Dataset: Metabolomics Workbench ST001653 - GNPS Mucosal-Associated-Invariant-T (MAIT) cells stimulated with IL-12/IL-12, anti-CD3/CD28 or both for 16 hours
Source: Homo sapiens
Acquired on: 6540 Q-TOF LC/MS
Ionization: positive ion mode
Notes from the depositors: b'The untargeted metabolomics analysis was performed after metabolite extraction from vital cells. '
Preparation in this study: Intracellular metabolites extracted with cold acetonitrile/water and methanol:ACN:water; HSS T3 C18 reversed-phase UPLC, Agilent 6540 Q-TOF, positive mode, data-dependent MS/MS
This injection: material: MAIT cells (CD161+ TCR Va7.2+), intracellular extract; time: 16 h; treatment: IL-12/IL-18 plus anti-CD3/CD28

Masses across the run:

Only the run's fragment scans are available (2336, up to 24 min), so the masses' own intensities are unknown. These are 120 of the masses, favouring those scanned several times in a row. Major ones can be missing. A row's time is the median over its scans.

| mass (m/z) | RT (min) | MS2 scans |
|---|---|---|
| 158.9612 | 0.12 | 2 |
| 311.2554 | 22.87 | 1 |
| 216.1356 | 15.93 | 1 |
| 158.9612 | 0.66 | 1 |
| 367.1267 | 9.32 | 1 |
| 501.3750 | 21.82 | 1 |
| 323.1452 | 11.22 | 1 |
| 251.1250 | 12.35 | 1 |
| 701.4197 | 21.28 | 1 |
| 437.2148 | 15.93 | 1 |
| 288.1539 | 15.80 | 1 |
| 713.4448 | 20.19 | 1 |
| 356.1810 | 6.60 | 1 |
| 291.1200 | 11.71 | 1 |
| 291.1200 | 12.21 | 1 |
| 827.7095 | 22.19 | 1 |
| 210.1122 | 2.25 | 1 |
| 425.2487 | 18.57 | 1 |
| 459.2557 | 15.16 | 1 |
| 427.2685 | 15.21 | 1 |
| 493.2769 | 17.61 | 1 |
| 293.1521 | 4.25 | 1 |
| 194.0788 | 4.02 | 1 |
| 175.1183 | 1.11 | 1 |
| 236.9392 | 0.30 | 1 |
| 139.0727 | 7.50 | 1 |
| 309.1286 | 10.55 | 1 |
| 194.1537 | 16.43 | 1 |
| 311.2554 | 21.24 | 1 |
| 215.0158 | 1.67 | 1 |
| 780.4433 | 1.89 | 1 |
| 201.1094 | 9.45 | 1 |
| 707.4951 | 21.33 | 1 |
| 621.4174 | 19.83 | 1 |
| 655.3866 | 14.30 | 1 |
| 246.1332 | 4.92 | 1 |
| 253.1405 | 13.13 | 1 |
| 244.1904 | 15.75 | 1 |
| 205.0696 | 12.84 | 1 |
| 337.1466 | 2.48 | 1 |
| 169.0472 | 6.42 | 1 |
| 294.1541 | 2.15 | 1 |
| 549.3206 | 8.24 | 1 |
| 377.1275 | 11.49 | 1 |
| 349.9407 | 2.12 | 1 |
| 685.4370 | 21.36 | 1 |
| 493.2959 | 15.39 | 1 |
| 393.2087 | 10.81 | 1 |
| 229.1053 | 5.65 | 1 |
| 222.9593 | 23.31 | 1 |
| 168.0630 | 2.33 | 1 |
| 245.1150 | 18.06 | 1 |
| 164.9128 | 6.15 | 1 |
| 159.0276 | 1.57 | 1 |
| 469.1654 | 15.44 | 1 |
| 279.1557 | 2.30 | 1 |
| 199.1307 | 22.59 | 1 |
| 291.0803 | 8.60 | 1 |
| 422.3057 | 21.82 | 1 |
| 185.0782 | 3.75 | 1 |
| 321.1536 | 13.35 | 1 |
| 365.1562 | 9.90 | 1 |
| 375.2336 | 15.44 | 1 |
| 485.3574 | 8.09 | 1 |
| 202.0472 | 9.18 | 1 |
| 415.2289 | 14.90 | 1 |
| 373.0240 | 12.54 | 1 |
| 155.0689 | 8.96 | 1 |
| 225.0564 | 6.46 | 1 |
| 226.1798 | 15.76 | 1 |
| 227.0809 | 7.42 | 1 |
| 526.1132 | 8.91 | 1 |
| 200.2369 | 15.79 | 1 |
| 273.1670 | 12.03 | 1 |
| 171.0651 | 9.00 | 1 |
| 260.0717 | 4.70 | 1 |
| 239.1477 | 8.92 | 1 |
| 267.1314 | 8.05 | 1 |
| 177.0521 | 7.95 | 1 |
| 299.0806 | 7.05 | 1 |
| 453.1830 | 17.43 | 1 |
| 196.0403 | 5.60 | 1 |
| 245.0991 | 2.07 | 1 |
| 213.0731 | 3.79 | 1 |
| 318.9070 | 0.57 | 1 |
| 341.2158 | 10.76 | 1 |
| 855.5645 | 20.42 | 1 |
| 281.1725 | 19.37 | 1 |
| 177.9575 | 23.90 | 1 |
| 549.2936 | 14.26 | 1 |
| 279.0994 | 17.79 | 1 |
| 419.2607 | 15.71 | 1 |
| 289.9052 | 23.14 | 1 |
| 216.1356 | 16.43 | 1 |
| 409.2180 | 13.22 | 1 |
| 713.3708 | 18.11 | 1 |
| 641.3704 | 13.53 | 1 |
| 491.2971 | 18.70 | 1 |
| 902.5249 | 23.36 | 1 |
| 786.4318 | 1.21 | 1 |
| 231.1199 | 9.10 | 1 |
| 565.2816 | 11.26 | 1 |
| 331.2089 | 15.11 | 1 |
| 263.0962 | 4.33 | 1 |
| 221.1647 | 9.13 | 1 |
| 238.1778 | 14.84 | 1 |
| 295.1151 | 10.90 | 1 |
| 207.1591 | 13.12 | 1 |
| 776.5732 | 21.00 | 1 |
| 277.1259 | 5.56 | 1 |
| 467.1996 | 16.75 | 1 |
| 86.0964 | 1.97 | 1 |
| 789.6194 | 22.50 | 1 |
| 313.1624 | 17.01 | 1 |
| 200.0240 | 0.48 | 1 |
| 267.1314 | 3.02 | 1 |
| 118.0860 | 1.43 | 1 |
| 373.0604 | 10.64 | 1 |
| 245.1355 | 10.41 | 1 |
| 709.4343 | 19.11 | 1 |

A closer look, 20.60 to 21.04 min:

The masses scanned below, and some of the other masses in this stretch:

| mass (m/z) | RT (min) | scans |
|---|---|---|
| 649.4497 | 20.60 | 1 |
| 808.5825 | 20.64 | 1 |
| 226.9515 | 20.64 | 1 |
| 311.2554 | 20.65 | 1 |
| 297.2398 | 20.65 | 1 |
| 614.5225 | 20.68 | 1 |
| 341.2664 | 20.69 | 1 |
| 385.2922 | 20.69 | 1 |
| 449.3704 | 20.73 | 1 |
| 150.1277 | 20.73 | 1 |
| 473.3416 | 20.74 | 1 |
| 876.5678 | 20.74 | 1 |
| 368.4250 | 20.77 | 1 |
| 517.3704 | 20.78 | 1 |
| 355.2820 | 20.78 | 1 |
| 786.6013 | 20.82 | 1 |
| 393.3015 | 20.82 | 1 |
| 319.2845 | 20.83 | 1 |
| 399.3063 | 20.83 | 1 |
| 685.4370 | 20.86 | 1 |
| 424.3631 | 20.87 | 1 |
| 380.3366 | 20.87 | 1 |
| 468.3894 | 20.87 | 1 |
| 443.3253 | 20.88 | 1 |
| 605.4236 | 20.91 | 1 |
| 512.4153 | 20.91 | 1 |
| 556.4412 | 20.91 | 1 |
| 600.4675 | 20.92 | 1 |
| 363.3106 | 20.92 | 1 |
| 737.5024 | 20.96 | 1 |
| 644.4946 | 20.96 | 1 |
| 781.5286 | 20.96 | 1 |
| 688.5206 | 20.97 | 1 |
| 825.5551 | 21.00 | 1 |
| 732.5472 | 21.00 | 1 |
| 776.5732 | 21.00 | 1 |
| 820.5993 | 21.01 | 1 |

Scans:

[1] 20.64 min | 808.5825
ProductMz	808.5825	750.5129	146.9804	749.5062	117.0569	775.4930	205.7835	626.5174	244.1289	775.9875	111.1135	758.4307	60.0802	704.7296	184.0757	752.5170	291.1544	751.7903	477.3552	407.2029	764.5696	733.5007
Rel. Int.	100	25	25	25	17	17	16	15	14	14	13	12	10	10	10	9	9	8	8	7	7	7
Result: Tentative composition C44H84NNaO8P+.

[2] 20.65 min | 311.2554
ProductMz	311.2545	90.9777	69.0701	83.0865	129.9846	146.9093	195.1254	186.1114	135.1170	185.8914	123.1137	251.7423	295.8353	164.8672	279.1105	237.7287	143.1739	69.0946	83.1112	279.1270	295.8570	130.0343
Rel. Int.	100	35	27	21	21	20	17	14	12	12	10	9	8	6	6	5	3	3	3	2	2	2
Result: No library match. No confident formula. Low-mass fragments fit 69.0701 C5H9+.

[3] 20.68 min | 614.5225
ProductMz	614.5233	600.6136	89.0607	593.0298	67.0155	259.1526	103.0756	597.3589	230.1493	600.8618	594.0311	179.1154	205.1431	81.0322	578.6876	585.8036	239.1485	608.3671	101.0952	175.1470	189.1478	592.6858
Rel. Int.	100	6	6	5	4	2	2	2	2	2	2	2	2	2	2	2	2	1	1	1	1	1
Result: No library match. No confident formula. Low-mass fragments fit 103.0756 C5H11O2+.

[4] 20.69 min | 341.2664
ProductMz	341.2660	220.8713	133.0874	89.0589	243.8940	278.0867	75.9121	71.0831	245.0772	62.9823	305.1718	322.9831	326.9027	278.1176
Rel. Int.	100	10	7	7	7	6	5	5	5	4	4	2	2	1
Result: Tentative composition C18H38NaO4+.

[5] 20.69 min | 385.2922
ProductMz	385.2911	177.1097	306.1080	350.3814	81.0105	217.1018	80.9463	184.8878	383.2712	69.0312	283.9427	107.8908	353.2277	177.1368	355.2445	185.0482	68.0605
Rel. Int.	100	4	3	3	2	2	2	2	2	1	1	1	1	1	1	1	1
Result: Tentative composition C20H42NaO5+. Another ion of the same compound would help confirm this.

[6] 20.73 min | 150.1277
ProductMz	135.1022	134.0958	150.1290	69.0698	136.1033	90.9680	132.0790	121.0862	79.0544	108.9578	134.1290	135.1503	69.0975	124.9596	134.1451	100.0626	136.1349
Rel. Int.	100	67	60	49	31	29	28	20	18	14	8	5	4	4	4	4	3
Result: Ion formula C10H16N+; adduct and structure open. Much of the strong signal is not assigned to this ion.

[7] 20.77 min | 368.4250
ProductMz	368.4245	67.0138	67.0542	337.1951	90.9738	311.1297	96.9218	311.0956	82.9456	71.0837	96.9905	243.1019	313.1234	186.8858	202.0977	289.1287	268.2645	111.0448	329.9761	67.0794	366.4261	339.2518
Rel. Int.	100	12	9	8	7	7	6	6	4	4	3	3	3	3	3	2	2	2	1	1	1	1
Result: Tentative composition C25H54N+. A better scan would help confirm this.

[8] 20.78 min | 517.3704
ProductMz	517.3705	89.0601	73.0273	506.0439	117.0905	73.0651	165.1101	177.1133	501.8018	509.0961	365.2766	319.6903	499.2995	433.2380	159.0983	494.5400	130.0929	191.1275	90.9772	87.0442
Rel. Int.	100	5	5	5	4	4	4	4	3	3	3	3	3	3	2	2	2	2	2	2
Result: Ion formula C26H54NaO8+; adduct and structure open. Another ion of the same compound would help confirm this.

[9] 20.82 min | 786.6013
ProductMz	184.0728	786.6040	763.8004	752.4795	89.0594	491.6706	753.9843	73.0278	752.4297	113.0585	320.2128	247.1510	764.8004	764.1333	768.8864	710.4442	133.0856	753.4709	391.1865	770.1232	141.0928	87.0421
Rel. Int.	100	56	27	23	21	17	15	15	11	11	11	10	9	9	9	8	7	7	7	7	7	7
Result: Level 3: PC 36:2 | C44H84NO8P | [M+H]+.
Assigned peaks: 73.0278 C3H5O2+; 184.0728 C5H15NO4P+; 391.1865 C18H32O7P+; 786.6040 C44H85NO8P+ (precursor)

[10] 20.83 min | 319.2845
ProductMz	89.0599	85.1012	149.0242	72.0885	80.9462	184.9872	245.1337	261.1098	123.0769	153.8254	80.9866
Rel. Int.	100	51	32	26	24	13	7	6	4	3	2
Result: Tentative composition C18H39O4+. Estimated probability 0.64. Likely class: Organooxygen compounds.
Assigned peaks: 85.1012 C6H13+

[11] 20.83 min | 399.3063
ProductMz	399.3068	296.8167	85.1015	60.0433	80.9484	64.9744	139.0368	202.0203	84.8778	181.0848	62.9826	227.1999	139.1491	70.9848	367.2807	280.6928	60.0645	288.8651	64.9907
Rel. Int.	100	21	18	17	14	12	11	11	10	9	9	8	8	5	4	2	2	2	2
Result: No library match. No confident formula. Neutral losses: CH4O to 367.2807. Low-mass fragments fit 85.1015 C6H13+.

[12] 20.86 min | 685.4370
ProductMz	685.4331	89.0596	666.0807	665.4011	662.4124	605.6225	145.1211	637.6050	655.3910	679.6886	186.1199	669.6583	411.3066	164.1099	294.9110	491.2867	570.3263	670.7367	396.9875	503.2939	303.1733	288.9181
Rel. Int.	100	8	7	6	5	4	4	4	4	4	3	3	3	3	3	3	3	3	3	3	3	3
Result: Tentative composition C42H63NaO4P+. Another ion of the same compound would help confirm this.

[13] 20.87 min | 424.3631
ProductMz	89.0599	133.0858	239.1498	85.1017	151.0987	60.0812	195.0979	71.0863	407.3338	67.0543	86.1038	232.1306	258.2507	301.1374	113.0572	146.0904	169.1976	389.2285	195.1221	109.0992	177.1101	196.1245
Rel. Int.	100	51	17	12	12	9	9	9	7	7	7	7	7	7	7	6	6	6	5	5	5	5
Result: [M+NH4]+ of C22H46O6; probably Laureth-5, CCCCCCCCCCCCOCCOCCOCCOCCOCCO or a near isomer. Estimated probability 0.75.
Candidates for C22H46O6 [M+NH4]+, with the chance of each: Laureth-5, CCCCCCCCCCCCOCCOCCOCCOCCOCCO: 43%; CCCCCCCOCCOCCOCCOCCOCCOCCCCC: 10%; CCCCCCC(C)CCCCOCCOCCOCCOCCOCCO: 3%; something else: 44%
Assigned peaks: 67.0543 C5H7+; 71.0863 C5H11+; 85.1017 C6H13+; 151.0987 C9H13NO+•; 195.1221 C8H19O5+; 239.1498 C10H23O6+

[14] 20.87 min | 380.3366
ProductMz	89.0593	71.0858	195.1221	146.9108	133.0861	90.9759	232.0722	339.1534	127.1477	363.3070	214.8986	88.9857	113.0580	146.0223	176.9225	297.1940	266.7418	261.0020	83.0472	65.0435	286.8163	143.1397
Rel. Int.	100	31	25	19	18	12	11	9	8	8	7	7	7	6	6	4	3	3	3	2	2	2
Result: [M+NH4]+ of C20H42O5; probably 3,6,9,12-Tetraoxatetracosan-1-ol, CCCCCCCCCCCCOCCOCCOCCOCCO or a near isomer. Estimated probability 0.81. Likely class: Organooxygen compounds.
Assigned peaks: 71.0858 C5H11+; 127.1477 C9H19+; 195.1221 C8H19O5+

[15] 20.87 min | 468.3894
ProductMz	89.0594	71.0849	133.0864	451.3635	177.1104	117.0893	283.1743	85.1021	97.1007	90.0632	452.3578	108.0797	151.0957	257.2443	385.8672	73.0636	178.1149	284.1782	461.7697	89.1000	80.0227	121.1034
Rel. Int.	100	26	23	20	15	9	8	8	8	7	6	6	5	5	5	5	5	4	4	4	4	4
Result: [M+NH4]+ of C24H50O7; a weak lead is Hexaethylene glycol monododecyl ether, CCCCCCCCCCCCOCCOCCOCCOCCOCCOCCO or something close to it. Estimated probability 0.61. Likely class: Organooxygen compounds.
Assigned peaks: 71.0849 C5H11+; 85.1021 C6H13+; 97.1007 C7H13+; 151.0957 C6H15O4+; 283.1743 C12H27O7+; 451.3635 C24H51O7+ (NH3 lost); 452.3578 C23H50NO7+ (CH4 lost)

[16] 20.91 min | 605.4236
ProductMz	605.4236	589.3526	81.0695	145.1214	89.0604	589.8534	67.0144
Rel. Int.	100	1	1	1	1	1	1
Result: Ion formula C30H62NaO10+; adduct and structure open. Another ion of the same compound would help confirm this. Estimated probability 0.98.
Assigned peaks: 81.0695 C6H9+; 89.0604 C4H9O2+; 145.1214 C8H17O2+; 605.4236 C30H62NaO10+ (precursor)

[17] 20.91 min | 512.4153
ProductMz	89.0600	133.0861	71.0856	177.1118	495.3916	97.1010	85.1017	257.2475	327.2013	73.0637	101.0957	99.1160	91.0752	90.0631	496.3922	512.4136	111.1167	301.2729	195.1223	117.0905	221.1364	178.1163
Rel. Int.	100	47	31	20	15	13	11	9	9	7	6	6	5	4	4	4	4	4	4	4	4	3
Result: [M+NH4]+ of C26H54O8; a weak lead is Dodecylheptaglycol, CCCCCCCCCCCCOCCOCCOCCOCCOCCOCCOCCO or something close to it. Estimated probability 0.60. Likely class: Organooxygen compounds.
Assigned peaks: 71.0856 C5H11+; 85.1017 C6H13+; 89.0600 C4H9O2+; 91.0752 C4H11O2+; 97.1010 C7H13+; 99.1160 C7H15+; 101.0957 C6H13O+; 133.0861 C6H13O3+; 177.1118 C8H17O4+; 257.2475 C16H33O2+; 327.2013 C14H31O8+; 495.3916 C26H55O8+ (NH3 lost); 512.4136 C26H58NO8+ (precursor)

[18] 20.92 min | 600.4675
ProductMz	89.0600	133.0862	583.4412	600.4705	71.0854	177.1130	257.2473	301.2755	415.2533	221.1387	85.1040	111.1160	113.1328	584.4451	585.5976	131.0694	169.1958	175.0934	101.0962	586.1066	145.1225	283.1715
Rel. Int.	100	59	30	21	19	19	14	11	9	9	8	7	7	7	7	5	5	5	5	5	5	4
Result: C30H62O10, [M+NH4]+: Polidocanol or an isomer (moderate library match). CCCCCCCCCCCCOCCOCCOCCOCCOCCOCCOCCOCCOCCO The spectrum does not place double bonds or branches. Compound class: Organic oxygen compounds / Organooxygen compounds.
Assigned peaks: 71.0854 C5H11+; 89.0600 C4H9O2+; 111.1160 C8H15+; 113.1328 C8H17+; 131.0694 C6H11O3+; 133.0862 C6H13O3+; 169.1958 C12H25+; 177.1130 C8H17O4+; 221.1387 C10H21O5+; 257.2473 C16H33O2+; 301.2755 C21H35N+•; 415.2533 C18H39O10+; 583.4412 C30H63O10+ (NH3 lost); 600.4705 C30H66NO10+ (precursor)

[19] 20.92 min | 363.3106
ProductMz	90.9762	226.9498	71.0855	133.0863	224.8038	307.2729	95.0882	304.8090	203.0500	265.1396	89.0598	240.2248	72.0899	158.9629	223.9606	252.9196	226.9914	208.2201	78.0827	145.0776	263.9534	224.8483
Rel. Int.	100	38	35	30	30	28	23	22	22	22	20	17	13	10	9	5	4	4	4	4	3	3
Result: Elutes with scan 14, and the two masses fit one molecule, C20H42O5, as [M+NH4]+ there and [M+H]+ here. That would make the ion C20H43O5+.

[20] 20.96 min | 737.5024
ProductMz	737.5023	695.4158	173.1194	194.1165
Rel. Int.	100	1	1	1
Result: Tentative composition C36H74NaO13+. A better scan would help confirm this.

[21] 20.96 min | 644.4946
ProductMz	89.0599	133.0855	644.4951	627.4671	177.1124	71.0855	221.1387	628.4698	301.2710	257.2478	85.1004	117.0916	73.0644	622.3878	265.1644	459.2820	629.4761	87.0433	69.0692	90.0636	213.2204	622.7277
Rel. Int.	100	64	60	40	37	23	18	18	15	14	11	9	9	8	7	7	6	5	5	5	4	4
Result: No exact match. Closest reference: Polidocanol, CCCCCCCCCCCCOCCOCCOCCOCCOCCOCCOCCOCCOCCO ([M+NH4]+ 600.4681), shifted by +44.0262 (+C2H4O). 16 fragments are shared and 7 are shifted. So [M+NH4]+ of C32H66O11. Treat the relationship as a lead only.
Assigned peaks: 69.0692 C5H9+; 71.0855 C5H11+; 73.0644 C4H9O+; 85.1004 C6H13+; 87.0433 C4H7O2+; 89.0599 C4H9O2+; 117.0916 C6H13O2+; 133.0855 C6H13O3+; 177.1124 C8H17O4+; 213.2204 C14H29O+; 221.1387 C10H21O5+; 257.2478 C16H33O2+; 265.1644 C12H25O6+; 459.2820 C20H43O11+; 627.4671 C32H67O11+ (NH3 lost); 644.4951 C32H70NO11+ (precursor)

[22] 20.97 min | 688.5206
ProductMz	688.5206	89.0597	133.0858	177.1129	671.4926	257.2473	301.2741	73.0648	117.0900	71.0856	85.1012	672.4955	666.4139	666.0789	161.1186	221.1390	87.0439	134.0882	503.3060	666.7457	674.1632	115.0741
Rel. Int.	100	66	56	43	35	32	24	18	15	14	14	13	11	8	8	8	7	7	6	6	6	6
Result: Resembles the [M+NH4]+ spectrum of Polidocanol (CCCCCCCCCCCCOCCOCCOCCOCCOCCOCCOCCOCCOCCO, m/z 600.4681); the precursor differs by +C4H8O2. (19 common, 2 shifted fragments) Formula C34H70O12, [M+NH4]+. Treat the relationship as a lead only.
Assigned peaks: 71.0856 C5H11+; 73.0648 C4H9O+; 85.1012 C6H13+; 87.0439 C4H7O2+; 89.0597 C4H9O2+; 117.0900 C6H13O2+; 133.0858 C6H13O3+; 177.1129 C8H17O4+; 221.1390 C10H21O5+; 257.2473 C16H33O2+; 301.2741 C18H37O3+; 503.3060 C22H47O12+; 671.4926 C34H71O12+ (NH3 lost); 688.5206 C34H74NO12+ (precursor)

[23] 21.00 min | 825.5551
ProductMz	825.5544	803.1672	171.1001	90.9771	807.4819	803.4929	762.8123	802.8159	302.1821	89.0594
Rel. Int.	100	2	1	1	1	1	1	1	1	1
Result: Tentative composition C40H82NaO15+. Another ion of the same compound would help confirm this.

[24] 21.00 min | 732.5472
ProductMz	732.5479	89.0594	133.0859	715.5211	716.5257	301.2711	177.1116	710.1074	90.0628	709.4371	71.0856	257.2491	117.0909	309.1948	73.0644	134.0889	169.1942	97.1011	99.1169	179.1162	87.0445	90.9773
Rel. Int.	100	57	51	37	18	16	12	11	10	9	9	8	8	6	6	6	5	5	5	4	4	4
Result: [M+NH4]+ of C36H74O13; a weak lead is CCCCCCCCCCCCOCCOCCOCCOCCOCCOCCOCCOCCOCCOCCOCCOCCO or something close to it. Estimated probability 0.51. Likely class: Organooxygen compounds.
Candidates for C36H74O13 [M+NH4]+, with the chance of each: CCCCCCCCCCCCOCCOCCOCCOCCOCCOCCOCCOCCOCCOCCOCCOCCO: 32%; something else: 68%
Assigned peaks: 71.0856 C5H11+; 73.0644 C4H9O+; 87.0445 C4H7O2+; 89.0594 C4H9O2+; 97.1011 C7H13+; 99.1169 C7H15+; 117.0909 C6H13O2+; 133.0859 C6H13O3+; 169.1942 C12H25+; 177.1116 C8H17O4+; 309.1948 C17H27NO4+•; 715.5211 C36H75O13+ (NH3 lost); 732.5479 C36H78NO13+ (precursor)

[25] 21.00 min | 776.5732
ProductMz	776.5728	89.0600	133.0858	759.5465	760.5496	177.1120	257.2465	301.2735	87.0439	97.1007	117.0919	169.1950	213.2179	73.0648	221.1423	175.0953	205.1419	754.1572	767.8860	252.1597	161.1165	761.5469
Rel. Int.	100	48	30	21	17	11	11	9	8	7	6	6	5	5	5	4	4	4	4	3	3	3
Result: [M+NH4]+ of C38H78O14; a weak lead is CCCCCCCCCCCCOCCOCCOCCOCCOCCOCCOCCOCCOCCOCCOCCOCCOCCO or something close to it. Estimated probability 0.51. Likely class: Organooxygen compounds.
Candidates for C38H78O14 [M+NH4]+, with the chance of each: CCCCCCCCCCCCOCCOCCOCCOCCOCCOCCOCCOCCOCCOCCOCCOCCOCCO: 29%; something else: 71%
Assigned peaks: 73.0648 C4H9O+; 87.0439 C4H7O2+; 89.0600 C4H9O2+; 97.1007 C7H13+; 117.0919 C6H13O2+; 133.0858 C6H13O3+; 161.1165 C8H17O3+; 169.1950 C12H25+; 177.1120 C8H17O4+; 252.1597 C14H22NO3+; 257.2465 C16H33O2+; 301.2735 C18H37O3+; 759.5465 C38H79O14+ (NH3 lost); 776.5728 C38H82NO14+ (precursor)

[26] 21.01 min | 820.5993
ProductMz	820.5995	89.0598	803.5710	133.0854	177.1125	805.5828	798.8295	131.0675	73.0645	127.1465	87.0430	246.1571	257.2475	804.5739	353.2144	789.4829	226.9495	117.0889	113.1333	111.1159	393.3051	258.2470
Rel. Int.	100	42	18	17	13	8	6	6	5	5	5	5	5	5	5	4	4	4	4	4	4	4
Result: [M+NH4]+ of C40H82O15; a weak lead is CCCCCCCCCCCCOCCOCCOCCOCCOCCOCCOCCOCCOCCOCCOCCOCCOCCOCCO or something close to it. Estimated probability 0.50. Likely class: Organooxygen compounds.
Candidates for C40H82O15 [M+NH4]+, with the chance of each: CCCCCCCCCCCCOCCOCCOCCOCCOCCOCCOCCOCCOCCOCCOCCOCCOCCOCCO: 12%; something else: 88%
Assigned peaks: 73.0645 C4H9O+; 89.0598 C4H9O2+; 111.1159 C8H15+; 113.1333 C8H17+; 133.0854 C6H13O3+; 177.1125 C8H17O4+; 257.2475 C16H33O2+; 353.2144 C26H27N+•; 803.5710 C40H83O15+ (NH3 lost); 820.5995 C40H86NO15+ (precursor)

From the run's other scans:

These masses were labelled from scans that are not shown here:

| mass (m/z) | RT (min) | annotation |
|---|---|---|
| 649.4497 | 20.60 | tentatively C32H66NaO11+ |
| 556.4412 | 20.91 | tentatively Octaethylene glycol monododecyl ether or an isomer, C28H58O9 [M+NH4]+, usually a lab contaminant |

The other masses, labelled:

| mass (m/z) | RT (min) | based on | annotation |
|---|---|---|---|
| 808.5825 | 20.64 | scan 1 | tentatively C44H84NNaO8P+ |
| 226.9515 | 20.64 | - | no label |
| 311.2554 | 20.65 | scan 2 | no label |
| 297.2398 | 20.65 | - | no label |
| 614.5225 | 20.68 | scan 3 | no label |
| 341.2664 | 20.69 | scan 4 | tentatively C18H38NaO4+ |
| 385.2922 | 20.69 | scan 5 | tentatively C20H42NaO5+ |
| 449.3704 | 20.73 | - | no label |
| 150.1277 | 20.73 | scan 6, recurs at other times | probably C10H16N+ (the spectrum may be mixed) (perhaps background, or a peak's tail) |
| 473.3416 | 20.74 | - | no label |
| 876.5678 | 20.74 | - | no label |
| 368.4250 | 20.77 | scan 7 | tentatively C25H54N+ |
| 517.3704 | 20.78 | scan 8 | probably C26H54NaO8+ |
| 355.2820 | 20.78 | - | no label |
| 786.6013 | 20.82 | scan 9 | PC 36:2, C44H84NO8P [M+H]+ |
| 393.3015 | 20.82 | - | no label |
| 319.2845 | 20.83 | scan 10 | tentatively C18H39O4+ |
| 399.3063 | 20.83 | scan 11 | no label |
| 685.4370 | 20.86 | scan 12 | tentatively C42H63NaO4P+ |
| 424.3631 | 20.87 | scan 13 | likely Laureth-5 or an isomer, C22H46O6 [M+NH4]+, usually a lab contaminant |
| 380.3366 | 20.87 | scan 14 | likely 3,6,9,12-Tetraoxatetracosan-1-ol or an isomer, C20H42O5 [M+NH4]+, usually a lab contaminant |
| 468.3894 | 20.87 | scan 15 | tentatively Hexaethylene glycol monododecyl ether or an isomer, C24H50O7 [M+NH4]+, usually a lab contaminant |
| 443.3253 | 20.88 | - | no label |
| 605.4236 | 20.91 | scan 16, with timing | probably [M+Na]+ of the molecule that gives 600.4675 (tentatively Polidocanol or an isomer), usually a lab contaminant |
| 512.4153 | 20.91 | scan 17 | tentatively Dodecylheptaglycol or an isomer, C26H54O8 [M+NH4]+, usually a lab contaminant |
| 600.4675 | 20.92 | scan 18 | tentatively Polidocanol or an isomer, C30H62O10 [M+NH4]+, usually a lab contaminant |
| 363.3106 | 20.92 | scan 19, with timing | probably [M+H]+ of the molecule that gives 380.3366 (likely 3,6,9,12-Tetraoxatetracosan-1-ol or an isomer), usually a lab contaminant |
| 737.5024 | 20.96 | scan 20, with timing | probably [M+Na]+ of the molecule that gives 732.5472 (C36H74O13), usually a lab contaminant |
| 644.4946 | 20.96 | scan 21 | probably C32H66O11 [M+NH4]+ |
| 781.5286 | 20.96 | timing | probably [M+Na]+ of the molecule that gives 776.5732 (C38H78O14), usually a lab contaminant |
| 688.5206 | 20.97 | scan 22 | probably C34H70O12 [M+NH4]+ |
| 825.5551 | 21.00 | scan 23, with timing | probably [M+Na]+ of the molecule that gives 820.5993 (C40H82O15), usually a lab contaminant |
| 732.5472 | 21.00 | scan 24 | tentatively CCCCCCCCCCCCOCCOCCOCCOCCOCCOCCOCCOCCOCCOCCOCCOCCO or an isomer, C36H74O13 [M+NH4]+, usually a lab contaminant |
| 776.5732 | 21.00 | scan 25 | tentatively CCCCCCCCCCCCOCCOCCOCCOCCOCCOCCOCCOCCOCCOCCOCCOCCOCCO or an isomer, C38H78O14 [M+NH4]+, usually a lab contaminant |
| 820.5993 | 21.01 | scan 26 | tentatively CCCCCCCCCCCCOCCOCCOCCOCCOCCOCCOCCOCCOCCOCCOCCOCCOCCOCCO or an isomer, C40H82O15 [M+NH4]+, usually a lab contaminant |

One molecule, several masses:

- At 20.87 min, 2 masses probably come from one molecule, likely 3,6,9,12-Tetraoxatetracosan-1-ol or an isomer (C20H42O5), usually a lab contaminant: 380.3366 [M+NH4]+ and 363.3106 [M+H]+.
- At 20.92 min, 2 masses probably come from one molecule, tentatively Polidocanol or an isomer (C30H62O10), usually a lab contaminant: 600.4675 [M+NH4]+ and 605.4236 [M+Na]+.
- At 21.00 min, 2 masses probably come from one molecule, tentatively CCCCCCCCCCCCOCCOCCOCCOCCOCCOCCOCCOCCOCCOCCOCCOCCO or an isomer (C36H74O13), usually a lab contaminant: 732.5472 [M+NH4]+ and 737.5024 [M+Na]+.
- At 21.00 min, 2 masses probably come from one molecule, tentatively CCCCCCCCCCCCOCCOCCOCCOCCOCCOCCOCCOCCOCCOCCOCCOCCOCCO or an isomer (C38H78O14), usually a lab contaminant: 776.5732 [M+NH4]+ and 781.5286 [M+Na]+.
- At 21.01 min, 2 masses probably come from one molecule, tentatively CCCCCCCCCCCCOCCOCCOCCOCCOCCOCCOCCOCCOCCOCCOCCOCCOCCOCCO or an isomer (C40H82O15), usually a lab contaminant: 820.5993 [M+NH4]+ and 825.5551 [M+Na]+.